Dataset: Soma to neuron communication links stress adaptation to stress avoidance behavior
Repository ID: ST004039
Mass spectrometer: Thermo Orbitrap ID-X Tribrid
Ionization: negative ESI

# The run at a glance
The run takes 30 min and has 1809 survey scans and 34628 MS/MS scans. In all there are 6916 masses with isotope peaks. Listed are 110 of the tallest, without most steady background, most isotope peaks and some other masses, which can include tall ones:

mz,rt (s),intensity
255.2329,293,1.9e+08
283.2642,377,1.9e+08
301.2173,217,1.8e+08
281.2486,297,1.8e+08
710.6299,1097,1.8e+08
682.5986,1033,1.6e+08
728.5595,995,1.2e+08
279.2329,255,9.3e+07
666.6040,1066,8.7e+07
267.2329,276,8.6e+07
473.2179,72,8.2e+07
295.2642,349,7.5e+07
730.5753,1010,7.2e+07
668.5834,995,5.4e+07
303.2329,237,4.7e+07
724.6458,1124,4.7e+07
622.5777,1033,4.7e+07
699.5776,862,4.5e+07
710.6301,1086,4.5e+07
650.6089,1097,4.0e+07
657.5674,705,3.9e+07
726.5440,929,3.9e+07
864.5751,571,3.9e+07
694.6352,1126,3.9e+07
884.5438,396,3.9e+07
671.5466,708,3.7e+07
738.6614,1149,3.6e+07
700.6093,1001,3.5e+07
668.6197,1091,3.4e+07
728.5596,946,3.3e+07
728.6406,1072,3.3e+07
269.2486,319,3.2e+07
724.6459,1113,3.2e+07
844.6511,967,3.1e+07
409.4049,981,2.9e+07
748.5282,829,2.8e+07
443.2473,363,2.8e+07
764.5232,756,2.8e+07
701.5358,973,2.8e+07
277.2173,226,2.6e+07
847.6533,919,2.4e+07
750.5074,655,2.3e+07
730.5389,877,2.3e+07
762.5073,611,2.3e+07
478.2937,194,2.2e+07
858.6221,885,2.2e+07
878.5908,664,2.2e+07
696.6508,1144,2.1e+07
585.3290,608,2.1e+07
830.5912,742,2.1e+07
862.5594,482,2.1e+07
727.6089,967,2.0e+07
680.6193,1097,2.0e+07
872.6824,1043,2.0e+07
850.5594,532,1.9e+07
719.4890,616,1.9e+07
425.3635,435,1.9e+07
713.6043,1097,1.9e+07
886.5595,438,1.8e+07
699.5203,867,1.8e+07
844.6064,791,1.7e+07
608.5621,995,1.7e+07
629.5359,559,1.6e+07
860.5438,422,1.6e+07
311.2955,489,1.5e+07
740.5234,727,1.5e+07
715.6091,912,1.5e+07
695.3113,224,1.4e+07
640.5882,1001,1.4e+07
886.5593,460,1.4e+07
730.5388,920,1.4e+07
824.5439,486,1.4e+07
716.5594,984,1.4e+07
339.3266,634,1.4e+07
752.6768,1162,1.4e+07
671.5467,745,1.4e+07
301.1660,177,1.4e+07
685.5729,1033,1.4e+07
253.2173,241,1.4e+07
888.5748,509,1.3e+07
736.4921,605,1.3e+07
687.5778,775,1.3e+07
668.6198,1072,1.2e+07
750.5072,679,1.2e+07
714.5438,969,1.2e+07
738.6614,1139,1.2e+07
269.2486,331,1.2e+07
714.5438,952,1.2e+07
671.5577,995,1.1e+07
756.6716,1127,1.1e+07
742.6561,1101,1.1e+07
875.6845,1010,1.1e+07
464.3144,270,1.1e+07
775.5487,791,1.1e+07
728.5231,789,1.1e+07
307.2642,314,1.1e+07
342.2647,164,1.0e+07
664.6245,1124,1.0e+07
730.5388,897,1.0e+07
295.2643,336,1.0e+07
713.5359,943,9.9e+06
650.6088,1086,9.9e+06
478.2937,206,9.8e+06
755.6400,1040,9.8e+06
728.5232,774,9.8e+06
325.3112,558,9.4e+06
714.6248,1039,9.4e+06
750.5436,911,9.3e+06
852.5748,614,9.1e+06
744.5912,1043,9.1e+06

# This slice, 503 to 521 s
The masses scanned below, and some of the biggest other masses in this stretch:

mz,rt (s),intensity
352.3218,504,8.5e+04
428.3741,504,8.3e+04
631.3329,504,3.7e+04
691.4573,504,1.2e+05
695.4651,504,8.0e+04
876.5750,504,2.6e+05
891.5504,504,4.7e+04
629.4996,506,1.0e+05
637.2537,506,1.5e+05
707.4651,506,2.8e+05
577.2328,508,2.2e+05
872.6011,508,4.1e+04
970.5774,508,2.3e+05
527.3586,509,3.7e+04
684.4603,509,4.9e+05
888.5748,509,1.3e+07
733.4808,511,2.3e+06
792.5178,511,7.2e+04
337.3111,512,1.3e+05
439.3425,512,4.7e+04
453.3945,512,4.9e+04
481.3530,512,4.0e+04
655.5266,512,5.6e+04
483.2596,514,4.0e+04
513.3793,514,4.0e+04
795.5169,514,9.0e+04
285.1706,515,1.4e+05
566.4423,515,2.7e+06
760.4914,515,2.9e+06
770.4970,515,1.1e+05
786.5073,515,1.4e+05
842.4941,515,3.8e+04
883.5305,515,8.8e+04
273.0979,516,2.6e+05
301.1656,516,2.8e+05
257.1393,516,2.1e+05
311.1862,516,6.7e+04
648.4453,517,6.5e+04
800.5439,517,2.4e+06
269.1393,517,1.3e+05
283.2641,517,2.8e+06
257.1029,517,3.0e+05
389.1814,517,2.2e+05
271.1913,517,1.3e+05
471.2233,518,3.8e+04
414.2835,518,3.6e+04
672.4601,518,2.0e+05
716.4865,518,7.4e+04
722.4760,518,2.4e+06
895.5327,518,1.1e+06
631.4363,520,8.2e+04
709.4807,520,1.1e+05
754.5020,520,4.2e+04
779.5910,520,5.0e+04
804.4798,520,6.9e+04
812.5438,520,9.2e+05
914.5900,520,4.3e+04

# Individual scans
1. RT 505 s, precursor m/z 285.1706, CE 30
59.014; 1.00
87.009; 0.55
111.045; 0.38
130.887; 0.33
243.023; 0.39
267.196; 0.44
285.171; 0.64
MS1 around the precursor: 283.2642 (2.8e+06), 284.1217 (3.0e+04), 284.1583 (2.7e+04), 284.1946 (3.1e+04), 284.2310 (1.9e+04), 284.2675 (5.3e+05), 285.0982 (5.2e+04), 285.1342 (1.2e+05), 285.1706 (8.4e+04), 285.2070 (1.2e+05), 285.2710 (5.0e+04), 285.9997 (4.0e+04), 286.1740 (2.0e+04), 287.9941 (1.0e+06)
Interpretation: Tentative composition C15H25O5-. The spectrum may be mixed.
Peak formulas, by exact mass:
59.014: C2H3O2-
87.009: C3H3O3-
111.045: C6H7O2-
285.171: C15H25O5- precursor

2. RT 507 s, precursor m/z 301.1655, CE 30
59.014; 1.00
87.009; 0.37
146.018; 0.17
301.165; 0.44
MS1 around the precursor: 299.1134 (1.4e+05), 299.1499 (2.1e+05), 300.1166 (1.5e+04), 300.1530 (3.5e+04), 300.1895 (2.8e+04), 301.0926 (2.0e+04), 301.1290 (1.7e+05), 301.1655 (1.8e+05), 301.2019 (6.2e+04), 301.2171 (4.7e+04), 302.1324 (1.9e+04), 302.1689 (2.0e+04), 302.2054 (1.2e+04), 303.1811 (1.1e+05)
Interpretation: Tentative composition C15H25O6-. The spectrum may be mixed.
Peak formulas, by exact mass:
59.014: C2H3O2-
87.009: C3H3O3-
301.165: C15H25O6- precursor

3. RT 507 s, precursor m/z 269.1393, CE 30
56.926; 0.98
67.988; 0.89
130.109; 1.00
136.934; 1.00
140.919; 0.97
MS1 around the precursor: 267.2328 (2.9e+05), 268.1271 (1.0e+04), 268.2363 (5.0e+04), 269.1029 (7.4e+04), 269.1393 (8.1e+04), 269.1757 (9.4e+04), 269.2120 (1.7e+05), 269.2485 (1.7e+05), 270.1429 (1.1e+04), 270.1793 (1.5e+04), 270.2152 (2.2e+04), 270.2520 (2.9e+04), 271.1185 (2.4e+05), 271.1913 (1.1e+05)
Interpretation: Tentative composition C14H21O5-. A better scan would help confirm this. The spectrum may be mixed.

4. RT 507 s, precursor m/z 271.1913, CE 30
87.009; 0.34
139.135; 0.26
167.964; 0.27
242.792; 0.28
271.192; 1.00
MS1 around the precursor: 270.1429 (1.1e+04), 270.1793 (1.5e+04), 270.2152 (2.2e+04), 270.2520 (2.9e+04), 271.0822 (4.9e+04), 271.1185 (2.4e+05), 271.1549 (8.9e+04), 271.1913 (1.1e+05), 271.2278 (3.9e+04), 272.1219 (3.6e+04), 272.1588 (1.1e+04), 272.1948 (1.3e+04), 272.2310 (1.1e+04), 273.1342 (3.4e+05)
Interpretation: Composition C15H27O4-; not identified further. The spectrum may be mixed.

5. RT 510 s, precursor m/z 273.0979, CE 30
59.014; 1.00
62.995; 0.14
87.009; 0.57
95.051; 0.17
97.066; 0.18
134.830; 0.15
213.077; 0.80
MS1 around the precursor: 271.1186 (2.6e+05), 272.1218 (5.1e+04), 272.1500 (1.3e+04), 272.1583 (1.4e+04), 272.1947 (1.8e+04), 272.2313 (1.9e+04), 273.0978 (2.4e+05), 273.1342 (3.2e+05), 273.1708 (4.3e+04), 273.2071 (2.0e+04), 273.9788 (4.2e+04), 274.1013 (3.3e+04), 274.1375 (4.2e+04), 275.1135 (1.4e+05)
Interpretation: Composition C12H17O7-; not identified further.
Peak formulas, by exact mass:
59.014: C2H3O2-
87.009: C3H3O3-
95.051: C6H7O-
97.066: C6H9O-
213.077: C10H13O5-

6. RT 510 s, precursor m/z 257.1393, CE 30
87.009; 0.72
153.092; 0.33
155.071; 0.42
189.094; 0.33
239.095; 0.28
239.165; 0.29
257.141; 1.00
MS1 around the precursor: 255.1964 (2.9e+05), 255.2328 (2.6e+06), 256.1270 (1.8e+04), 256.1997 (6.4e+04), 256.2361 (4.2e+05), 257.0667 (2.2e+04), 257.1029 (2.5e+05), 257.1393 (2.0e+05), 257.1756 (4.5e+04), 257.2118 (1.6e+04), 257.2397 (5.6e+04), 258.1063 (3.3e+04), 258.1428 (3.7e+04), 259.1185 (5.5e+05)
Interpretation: Composition C13H21O5-; not identified further.
Peak formulas, by exact mass:
87.009: C3H3O3-
153.092: C9H13O2-
155.071: C8H11O3-
257.141: C13H21O5- precursor

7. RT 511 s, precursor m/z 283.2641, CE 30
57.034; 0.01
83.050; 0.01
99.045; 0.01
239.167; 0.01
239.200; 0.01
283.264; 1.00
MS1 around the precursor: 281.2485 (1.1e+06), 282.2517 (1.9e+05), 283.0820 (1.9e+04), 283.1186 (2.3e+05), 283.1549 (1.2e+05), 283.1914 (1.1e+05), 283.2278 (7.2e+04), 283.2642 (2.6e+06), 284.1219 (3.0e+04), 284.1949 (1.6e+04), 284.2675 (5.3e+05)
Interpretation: Composition C18H35O2-; not identified further. Likely class: Fatty Acyls. Possibly formed in the source.
Peak formulas, by exact mass:
57.034: C3H5O-
83.050: C5H7O-
99.045: C5H7O2-
283.264: C18H35O2- precursor

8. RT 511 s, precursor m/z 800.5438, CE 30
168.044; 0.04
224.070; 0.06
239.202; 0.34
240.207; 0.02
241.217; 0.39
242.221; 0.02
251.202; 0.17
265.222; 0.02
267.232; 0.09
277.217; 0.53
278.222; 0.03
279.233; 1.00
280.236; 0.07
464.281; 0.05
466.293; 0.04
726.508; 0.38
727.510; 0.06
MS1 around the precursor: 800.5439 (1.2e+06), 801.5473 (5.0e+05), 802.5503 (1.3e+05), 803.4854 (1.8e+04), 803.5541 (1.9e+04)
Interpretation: PC 33:3, C41H76NO8P, [M+CH3COO]-; phosphatidylcholine by its class-specific fragments.
Peak formulas, by exact mass:
168.044: C4H11NO4P-
224.070: C7H15NO5P-
239.202: C15H27O2-
241.217: C15H29O2-
251.202: C16H27O2-
267.232: C17H31O2-
277.217: C18H29O2-
279.233: C18H31O2-
726.508: C40H73NO8P-

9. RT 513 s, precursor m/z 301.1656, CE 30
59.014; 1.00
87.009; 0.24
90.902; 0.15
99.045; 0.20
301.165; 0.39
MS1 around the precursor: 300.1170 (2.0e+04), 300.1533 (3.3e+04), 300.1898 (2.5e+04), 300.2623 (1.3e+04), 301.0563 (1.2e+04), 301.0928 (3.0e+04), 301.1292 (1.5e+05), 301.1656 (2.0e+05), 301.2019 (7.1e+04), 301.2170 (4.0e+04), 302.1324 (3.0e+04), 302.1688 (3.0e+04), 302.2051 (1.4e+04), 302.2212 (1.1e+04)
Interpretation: Composition C15H25O6-; not identified further.
Peak formulas, by exact mass:
59.014: C2H3O2-
87.009: C3H3O3-
99.045: C5H7O2-
301.165: C15H25O6- precursor

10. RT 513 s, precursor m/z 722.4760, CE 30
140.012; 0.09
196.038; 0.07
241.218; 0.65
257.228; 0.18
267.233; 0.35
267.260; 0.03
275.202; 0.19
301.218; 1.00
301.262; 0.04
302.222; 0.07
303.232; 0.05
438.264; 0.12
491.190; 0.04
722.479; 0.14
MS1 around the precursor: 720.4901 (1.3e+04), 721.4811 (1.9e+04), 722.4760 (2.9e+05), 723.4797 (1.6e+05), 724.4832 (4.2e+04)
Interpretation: Level 3: PE 15:0_20:5 | C40H70NO8P | [M-H]-. Chain lengths come from the fragments; sn-positions and double-bond positions are open.
Peak formulas, by exact mass:
140.012: C2H7NO4P-
196.038: C5H11NO5P-
241.218: C15H29O2-
257.228: C19H29-
267.233: C17H31O2-
275.202: C18H27O2-
301.218: C20H29O2-
303.232: C20H31O2-
438.264: C20H41NO7P-
722.479: C40H69NO8P- precursor

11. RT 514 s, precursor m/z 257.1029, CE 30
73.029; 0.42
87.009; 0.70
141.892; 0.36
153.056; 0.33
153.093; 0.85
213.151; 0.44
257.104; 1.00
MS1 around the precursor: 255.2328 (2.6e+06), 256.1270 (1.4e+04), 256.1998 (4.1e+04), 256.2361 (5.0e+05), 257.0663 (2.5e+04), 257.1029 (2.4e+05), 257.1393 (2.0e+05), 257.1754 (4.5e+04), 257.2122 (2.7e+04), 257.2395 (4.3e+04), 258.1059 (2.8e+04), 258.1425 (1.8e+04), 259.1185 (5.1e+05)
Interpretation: Composition C12H17O6-; not identified further.
Peak formulas, by exact mass:
73.029: C3H5O2-
87.009: C3H3O3-
153.056: C8H9O3-
153.093: C9H13O2-
257.104: C12H17O6- precursor

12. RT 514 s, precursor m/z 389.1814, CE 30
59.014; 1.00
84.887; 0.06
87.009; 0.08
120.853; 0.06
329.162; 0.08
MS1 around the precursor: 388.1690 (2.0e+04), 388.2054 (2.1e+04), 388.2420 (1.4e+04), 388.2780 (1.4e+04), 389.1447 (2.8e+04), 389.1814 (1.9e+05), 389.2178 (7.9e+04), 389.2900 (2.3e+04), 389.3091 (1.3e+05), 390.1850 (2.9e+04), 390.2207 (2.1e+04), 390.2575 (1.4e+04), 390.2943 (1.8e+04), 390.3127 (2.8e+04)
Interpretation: Composition C18H29O9-; not identified further.
Peak formulas, by exact mass:
59.014: C2H3O2-
87.009: C3H3O3-

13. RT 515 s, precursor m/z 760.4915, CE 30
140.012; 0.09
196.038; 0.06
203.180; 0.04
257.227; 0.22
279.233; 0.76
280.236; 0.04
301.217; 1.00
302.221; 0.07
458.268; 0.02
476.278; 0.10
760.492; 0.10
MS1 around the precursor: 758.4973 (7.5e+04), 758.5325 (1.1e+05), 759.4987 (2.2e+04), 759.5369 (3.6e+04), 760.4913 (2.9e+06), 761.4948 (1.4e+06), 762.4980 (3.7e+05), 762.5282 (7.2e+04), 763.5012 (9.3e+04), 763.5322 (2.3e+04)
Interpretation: Level 3: PE 18:2_20:5 | C43H72NO8P | [M-H]-.
Peak formulas, by exact mass:
140.012: C2H7NO4P-
196.038: C5H11NO5P-
203.180: C15H23-
257.227: C19H29-
279.233: C18H31O2-
301.217: C20H29O2-
476.278: C23H43NO7P-
760.492: C43H71NO8P- precursor

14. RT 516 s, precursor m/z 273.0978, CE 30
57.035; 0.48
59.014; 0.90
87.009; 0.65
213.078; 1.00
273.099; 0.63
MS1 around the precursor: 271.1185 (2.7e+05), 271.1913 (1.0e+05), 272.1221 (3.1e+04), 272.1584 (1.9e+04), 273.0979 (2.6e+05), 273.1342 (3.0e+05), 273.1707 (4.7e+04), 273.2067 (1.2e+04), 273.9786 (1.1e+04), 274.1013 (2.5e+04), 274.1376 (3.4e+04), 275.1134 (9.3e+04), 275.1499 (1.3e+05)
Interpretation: Composition C12H17O7-; not identified further.
Peak formulas, by exact mass:
57.035: C3H5O-
59.014: C2H3O2-
87.009: C3H3O3-
213.078: C10H13O5-
273.099: C12H17O7- precursor

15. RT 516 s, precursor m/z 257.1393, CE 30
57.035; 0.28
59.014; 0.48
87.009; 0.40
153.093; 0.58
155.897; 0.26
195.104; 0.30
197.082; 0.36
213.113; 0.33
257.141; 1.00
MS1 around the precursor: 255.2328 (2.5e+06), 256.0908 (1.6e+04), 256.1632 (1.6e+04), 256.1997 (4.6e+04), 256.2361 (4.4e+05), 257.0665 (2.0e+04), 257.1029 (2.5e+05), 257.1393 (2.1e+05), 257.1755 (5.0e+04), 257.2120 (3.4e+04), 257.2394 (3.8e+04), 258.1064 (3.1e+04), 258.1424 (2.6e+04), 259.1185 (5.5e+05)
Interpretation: Composition C13H21O5-; not identified further.
Peak formulas, by exact mass:
57.035: C3H5O-
59.014: C2H3O2-
87.009: C3H3O3-
153.093: C9H13O2-
195.104: C11H15O3-
197.082: C10H13O4-
213.113: C11H17O4-
257.141: C13H21O5- precursor

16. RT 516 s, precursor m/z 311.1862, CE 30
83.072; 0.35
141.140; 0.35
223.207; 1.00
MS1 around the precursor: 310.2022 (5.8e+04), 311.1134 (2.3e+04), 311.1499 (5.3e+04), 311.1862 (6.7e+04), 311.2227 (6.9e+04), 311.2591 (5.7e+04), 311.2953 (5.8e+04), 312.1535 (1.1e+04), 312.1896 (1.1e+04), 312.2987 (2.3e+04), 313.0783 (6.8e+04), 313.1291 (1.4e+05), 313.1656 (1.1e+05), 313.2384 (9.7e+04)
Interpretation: Composition C17H27O5-; not identified further.
Peak formulas, by exact mass:
223.207: C15H27O-

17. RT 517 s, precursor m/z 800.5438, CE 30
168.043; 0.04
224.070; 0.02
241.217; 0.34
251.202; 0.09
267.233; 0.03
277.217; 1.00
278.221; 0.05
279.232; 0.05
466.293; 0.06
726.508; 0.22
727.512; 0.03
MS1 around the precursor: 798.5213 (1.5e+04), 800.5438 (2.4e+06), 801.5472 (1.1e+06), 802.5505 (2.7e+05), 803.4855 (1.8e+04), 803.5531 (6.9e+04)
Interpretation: Lipid: PC 15:0_18:3 (C41H76NO8P, [M+CH3COO]-).
Peak formulas, by exact mass:
241.217: C15H29O2-
251.202: C16H27O2-
277.217: C18H29O2-
279.232: C18H31O2-
466.293: C22H45NO7P-
726.508: C40H73NO8P-

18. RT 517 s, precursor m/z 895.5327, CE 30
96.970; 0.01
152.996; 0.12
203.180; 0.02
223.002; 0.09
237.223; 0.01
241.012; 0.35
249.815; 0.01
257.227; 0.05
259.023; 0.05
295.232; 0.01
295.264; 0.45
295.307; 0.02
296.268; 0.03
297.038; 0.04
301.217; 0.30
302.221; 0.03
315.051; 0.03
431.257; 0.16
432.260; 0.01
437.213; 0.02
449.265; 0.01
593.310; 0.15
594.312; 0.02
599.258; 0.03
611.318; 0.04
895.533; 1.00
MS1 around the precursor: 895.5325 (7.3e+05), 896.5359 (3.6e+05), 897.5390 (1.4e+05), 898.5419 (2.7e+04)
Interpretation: The fragments point to phosphatidylinositol: PI 19:1_20:5, C48H81O13P, [M-H]-. Double-bond positions are not determined.
Peak formulas, by exact mass:
152.996: C3H6O5P-
223.002: C6H8O7P-
241.012: C6H10O8P-
257.227: C19H29-
259.023: C6H12O9P-
295.264: C19H35O2-
297.038: C9H14O9P-
301.217: C20H29O2-
315.051: C16H11O7-
431.257: C22H40O6P-
437.213: C30H29O3-
593.310: C28H50O11P-
895.533: C48H80O13P- precursor

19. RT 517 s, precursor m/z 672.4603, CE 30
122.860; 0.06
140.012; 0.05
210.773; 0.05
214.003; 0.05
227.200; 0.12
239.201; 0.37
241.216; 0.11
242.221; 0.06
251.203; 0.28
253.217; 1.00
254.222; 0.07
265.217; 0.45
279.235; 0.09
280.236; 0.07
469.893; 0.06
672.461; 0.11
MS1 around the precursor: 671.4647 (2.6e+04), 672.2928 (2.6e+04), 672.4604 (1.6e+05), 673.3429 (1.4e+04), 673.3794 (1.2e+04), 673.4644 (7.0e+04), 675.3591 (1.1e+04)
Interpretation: Level 3: PE 15:1_16:1 | C36H68NO8P | [M-H]-. Double-bond positions are not determined.
Peak formulas, by exact mass:
140.012: C2H7NO4P-
239.201: C15H27O2-
253.217: C16H29O2-
265.217: C17H29O2-
672.461: C36H67NO8P- precursor

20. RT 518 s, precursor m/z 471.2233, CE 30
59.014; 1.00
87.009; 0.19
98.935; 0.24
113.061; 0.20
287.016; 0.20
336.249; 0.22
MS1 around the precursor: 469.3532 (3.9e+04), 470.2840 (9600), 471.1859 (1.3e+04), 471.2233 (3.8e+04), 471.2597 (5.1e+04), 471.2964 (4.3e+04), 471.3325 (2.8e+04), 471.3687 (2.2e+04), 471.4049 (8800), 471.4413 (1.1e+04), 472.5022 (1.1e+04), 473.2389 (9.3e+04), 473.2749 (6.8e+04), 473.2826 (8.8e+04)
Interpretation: Tentative composition C23H35O10-. Another ion of the same compound would help confirm this. The spectrum may be mixed.
Peak formulas, by exact mass:
59.014: C2H3O2-
87.009: C3H3O3-
113.061: C6H9O2-

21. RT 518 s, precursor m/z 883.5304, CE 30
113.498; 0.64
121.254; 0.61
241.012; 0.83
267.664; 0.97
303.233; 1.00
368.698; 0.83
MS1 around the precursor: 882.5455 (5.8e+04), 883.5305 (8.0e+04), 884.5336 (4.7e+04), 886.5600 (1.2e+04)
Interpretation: Composition C47H80O13P-; not identified further. A better scan would help confirm this. Some main peaks are unassigned, so the spectrum may be mixed.

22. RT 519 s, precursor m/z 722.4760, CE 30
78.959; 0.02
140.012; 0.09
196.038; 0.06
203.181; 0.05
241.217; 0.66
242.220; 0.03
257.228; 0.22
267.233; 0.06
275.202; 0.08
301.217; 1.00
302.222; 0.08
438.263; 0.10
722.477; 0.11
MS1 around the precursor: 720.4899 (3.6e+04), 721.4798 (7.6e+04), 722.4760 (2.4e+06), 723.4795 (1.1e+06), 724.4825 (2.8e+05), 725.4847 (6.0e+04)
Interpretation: The fragments point to phosphatidylethanolamine: PE 15:0_20:5, C40H70NO8P, [M-H]-.
Peak formulas, by exact mass:
140.012: C2H7NO4P-
196.038: C5H11NO5P-
203.181: C15H23-
241.217: C15H29O2-
257.228: C19H29-
267.233: C17H31O2-
275.202: C18H27O2-
301.217: C20H29O2-
438.263: C20H41NO7P-
722.477: C40H69NO8P- precursor

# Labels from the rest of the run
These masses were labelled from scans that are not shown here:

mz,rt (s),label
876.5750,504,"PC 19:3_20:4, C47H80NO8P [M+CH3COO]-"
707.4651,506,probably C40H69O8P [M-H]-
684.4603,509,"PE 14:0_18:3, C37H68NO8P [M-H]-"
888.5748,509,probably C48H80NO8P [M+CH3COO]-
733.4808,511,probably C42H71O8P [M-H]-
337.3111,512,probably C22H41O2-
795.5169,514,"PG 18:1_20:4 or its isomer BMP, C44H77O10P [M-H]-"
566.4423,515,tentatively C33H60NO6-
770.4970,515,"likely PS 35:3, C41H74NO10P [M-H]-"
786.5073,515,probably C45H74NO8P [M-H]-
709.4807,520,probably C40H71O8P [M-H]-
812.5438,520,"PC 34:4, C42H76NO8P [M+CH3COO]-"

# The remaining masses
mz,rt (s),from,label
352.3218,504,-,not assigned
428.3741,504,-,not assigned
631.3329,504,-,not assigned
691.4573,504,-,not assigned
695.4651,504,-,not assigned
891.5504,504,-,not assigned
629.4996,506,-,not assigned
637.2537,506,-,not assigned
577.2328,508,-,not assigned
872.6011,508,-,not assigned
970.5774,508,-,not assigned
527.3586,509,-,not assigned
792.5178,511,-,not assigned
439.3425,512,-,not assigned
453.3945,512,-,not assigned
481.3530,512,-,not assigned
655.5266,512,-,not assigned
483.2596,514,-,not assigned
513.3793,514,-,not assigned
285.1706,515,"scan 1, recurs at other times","tentatively C15H25O5- (the spectrum may be mixed) (perhaps background, or a peak's tail)"
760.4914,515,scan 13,"PE 18:2_20:5, C43H72NO8P [M-H]-"
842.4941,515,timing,probably [M-H+CH3COONa]- of the molecule that gives 760.4914 (PE 18:2_20:5)
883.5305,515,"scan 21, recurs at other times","probably C47H80O13P- (the spectrum may be mixed) (perhaps background, or a peak's tail)"
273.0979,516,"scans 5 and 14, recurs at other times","C12H17O7- (perhaps background, or a peak's tail)"
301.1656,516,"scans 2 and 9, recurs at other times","tentatively C15H25O6- (the spectrum may be mixed) (perhaps background, or a peak's tail)"
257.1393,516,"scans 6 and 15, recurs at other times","C13H21O5- (perhaps background, or a peak's tail)"
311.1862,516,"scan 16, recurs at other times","C17H27O5- (perhaps background, or a peak's tail)"
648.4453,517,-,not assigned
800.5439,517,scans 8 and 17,"PC 33:3, C41H76NO8P [M+CH3COO]-"
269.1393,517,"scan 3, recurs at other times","tentatively C14H21O5- (the spectrum may be mixed) (perhaps background, or a peak's tail)"
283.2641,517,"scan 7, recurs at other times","C18H35O2- (perhaps background, or a peak's tail)"
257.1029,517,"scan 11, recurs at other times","C12H17O6- (perhaps background, or a peak's tail)"
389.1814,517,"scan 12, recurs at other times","C18H29O9- (perhaps background, or a peak's tail)"
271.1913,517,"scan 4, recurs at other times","probably C15H27O4- (the spectrum may be mixed) (perhaps background, or a peak's tail)"
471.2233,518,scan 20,tentatively C23H35O10- (the spectrum may be mixed)
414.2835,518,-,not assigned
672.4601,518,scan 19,"PE 15:1_16:1, C36H68NO8P [M-H]-"
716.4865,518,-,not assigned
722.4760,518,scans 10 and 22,"PE 15:0_20:5, C40H70NO8P [M-H]-"
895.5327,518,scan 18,"PI 19:1_20:5, C48H81O13P [M-H]-"
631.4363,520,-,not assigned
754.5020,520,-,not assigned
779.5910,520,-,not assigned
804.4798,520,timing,probably [M-H+CH3COONa]- of the molecule that gives 722.4760 (PE 15:0_20:5)
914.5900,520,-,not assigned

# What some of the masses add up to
- At 515 s, 2 masses probably come from one molecule, PE 18:2_20:5 (C43H72NO8P): 760.4914 [M-H]- and 842.4941 [M-H+CH3COONa]-.
- At 518 s, 2 masses probably come from one molecule, PE 15:0_20:5 (C40H70NO8P): 722.4760 [M-H]- and 804.4798 [M-H+CH3COONa]-.